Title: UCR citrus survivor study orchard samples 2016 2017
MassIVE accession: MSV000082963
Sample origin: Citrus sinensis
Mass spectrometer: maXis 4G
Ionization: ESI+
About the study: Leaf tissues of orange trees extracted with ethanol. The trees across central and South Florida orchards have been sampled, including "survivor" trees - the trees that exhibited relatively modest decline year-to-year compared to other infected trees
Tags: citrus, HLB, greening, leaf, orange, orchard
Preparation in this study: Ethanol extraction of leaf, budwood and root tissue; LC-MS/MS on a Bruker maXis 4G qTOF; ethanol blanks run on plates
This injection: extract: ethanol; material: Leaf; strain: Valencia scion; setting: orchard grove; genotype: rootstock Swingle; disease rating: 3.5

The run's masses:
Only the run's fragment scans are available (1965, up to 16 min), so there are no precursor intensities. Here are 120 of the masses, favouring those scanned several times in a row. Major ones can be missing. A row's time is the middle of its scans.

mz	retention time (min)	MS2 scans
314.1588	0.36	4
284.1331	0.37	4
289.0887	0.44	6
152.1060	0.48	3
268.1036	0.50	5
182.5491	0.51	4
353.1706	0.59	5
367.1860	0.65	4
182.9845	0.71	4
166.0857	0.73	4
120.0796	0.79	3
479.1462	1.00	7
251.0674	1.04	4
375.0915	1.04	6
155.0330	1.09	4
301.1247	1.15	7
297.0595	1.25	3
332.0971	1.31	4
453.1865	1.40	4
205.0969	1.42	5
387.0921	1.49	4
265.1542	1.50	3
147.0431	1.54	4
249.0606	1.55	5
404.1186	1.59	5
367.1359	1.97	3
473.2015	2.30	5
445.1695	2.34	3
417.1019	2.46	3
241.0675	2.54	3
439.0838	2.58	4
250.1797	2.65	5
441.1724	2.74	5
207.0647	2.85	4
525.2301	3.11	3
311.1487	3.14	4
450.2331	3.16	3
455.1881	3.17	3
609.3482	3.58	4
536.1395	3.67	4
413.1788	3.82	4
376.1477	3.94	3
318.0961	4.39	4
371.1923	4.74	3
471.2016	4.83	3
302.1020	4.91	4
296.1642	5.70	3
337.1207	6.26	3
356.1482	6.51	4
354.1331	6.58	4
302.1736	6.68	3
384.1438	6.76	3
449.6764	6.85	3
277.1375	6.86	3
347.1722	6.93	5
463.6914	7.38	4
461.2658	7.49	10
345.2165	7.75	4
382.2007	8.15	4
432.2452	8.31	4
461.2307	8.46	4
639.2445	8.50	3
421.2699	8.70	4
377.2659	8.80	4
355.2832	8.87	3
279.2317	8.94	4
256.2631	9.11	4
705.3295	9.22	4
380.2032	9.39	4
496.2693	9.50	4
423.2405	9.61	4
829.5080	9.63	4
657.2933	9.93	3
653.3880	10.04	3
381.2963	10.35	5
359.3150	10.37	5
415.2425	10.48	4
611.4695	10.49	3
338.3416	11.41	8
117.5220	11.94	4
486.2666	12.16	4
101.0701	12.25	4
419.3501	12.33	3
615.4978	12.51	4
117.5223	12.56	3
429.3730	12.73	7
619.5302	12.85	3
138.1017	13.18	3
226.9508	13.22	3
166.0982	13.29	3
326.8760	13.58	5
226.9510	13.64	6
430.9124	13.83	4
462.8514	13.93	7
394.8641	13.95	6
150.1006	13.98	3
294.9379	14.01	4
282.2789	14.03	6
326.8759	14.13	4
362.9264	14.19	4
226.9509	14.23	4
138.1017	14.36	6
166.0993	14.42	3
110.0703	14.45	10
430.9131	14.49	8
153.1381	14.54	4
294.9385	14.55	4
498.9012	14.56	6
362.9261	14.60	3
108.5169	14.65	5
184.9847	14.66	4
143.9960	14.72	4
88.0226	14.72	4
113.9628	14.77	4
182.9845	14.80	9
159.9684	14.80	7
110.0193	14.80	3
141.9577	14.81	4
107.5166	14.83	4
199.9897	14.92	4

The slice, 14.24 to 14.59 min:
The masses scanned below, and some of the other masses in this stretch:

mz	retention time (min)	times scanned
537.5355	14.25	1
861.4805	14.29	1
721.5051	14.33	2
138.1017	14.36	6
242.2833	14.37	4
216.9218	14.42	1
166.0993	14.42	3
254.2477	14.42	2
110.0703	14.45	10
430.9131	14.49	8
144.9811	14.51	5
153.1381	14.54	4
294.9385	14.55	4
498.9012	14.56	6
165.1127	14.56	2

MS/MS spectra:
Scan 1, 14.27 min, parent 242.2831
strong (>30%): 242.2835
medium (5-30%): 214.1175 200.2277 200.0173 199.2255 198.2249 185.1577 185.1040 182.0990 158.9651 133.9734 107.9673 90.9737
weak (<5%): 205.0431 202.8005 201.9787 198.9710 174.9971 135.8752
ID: Tentative composition C16H36N+. A better scan would help confirm this.

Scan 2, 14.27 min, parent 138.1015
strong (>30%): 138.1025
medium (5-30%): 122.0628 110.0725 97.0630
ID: Tentative composition C7H12N3+.
Fragment ions: m/z 138.1025 C7H12N3+ (precursor) | m/z 110.0725 C5H8N3+ (C2H4 lost)
Ranked candidates for C7H11N3 [M+H]+: 4-cyclopropyl-1-methylimidazol-2-amine, Cn1cc(C2CC2)nc1N, p=18% | 3-cyclopropyl-1-methylpyrazol-5-amine, Cn1nc(C2CC2)cc1N, p=5% | 3-cyclobutyl-4-methyl-1,2,4-triazole, Cn1cnnc1C1CCC1, p=3% | other, p=74%

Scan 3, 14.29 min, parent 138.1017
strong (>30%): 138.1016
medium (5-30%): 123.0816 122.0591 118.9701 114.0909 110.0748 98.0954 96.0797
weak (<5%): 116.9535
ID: Tentative composition C7H12N3+. A better scan would help confirm this.

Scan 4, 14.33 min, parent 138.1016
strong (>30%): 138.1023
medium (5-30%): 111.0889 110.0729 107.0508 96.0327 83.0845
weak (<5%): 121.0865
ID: Composition C7H12N3+; not identified further. A better scan would help confirm this.

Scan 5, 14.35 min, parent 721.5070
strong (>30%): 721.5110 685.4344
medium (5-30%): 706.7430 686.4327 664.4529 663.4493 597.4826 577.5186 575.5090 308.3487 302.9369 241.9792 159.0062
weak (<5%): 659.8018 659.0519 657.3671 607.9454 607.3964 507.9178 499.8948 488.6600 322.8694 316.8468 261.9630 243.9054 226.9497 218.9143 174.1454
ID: Tentative composition C44H70N2O4P+. Another ion of the same compound would help confirm this.

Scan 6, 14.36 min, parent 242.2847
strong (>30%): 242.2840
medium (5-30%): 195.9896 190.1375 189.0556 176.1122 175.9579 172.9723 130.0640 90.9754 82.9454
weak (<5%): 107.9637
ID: Tentative composition C16H36N+.

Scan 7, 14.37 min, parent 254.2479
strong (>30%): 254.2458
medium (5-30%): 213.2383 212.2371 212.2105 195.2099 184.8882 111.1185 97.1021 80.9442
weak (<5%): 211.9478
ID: Tentative composition C16H32NO+.

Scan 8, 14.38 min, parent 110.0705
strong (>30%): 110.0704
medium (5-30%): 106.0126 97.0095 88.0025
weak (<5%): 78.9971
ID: Ion C5H8N3+, likely [M+H]+ of C5H7N3; structure open.

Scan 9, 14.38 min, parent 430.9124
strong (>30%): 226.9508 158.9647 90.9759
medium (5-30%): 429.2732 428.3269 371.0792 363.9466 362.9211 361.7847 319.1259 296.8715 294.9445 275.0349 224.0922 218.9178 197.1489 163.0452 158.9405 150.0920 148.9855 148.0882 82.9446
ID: Reads as salt cluster ion.

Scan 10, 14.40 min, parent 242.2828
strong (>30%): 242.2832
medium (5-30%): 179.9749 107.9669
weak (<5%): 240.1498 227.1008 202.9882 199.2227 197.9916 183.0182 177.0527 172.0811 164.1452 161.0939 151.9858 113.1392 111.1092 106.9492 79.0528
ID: Tentative composition C16H36N+. A better scan would help confirm this.

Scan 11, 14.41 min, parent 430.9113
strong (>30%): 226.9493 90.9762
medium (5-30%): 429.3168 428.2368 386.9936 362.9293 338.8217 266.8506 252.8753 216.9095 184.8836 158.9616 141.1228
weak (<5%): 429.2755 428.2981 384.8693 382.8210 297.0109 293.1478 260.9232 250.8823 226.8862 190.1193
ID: Reads as salt cluster ion.

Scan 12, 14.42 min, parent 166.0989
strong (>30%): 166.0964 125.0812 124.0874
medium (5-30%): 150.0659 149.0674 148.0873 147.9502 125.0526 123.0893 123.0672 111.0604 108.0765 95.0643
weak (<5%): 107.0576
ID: Tentative composition C8H12N3O+. A better scan would help confirm this.

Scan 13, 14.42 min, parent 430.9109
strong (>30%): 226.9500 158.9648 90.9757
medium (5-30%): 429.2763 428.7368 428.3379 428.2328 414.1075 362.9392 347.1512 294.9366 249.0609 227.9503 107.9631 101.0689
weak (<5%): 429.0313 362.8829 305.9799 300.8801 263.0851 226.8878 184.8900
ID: Reads as salt cluster ion.

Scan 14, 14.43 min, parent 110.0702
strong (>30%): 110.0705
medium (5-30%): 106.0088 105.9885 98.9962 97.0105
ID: Tentative composition C5H8N3+. A better scan would help confirm this.

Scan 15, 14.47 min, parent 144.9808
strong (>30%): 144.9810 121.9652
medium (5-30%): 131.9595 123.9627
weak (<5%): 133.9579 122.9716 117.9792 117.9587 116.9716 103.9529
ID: Reads as inorganic or metal-containing ion.

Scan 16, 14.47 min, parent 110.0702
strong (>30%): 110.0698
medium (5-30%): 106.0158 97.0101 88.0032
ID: Composition C5H8N3+; not identified further. A better scan would help confirm this.

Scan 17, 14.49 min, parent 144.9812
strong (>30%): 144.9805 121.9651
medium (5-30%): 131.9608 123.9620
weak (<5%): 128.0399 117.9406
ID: Reads as inorganic or metal-containing ion.

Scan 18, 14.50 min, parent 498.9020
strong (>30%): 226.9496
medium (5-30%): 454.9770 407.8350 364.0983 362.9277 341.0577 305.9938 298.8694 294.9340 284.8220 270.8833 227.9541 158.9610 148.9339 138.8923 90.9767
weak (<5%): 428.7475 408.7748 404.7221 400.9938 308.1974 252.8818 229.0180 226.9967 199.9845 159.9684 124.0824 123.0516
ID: Reads as salt cluster ion. A better scan would help confirm this.

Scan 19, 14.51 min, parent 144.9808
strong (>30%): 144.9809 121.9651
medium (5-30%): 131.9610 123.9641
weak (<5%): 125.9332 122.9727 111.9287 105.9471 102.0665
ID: Reads as inorganic or metal-containing ion.

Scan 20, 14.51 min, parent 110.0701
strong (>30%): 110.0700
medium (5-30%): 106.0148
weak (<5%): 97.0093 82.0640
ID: Composition C5H8N3+; not identified further. A better scan would help confirm this.

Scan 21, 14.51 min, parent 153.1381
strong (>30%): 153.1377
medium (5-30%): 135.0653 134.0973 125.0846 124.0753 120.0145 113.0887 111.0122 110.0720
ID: Tentative composition C9H17N2+. A better scan would help confirm this.

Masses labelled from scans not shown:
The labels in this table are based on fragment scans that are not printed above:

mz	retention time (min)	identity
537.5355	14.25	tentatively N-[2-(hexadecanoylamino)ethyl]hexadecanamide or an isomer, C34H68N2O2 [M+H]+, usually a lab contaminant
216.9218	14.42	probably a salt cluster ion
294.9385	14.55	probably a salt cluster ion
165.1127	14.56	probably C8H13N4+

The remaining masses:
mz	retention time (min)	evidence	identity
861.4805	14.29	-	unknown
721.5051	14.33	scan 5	tentatively C44H70N2O4P+
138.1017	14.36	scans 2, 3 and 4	tentatively C7H12N3+
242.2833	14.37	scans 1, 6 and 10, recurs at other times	tentatively C16H36N+ (perhaps background, or a peak's tail)
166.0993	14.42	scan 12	tentatively C8H12N3O+
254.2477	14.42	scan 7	tentatively C16H32NO+
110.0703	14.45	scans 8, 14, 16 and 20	probably C5H7N3 [M+H]+
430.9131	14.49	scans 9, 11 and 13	probably a salt cluster ion
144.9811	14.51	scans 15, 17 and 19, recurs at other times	probably an inorganic or metal-containing ion (perhaps background, or a peak's tail)
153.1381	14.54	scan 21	tentatively C9H17N2+
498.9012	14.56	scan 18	probably a salt cluster ion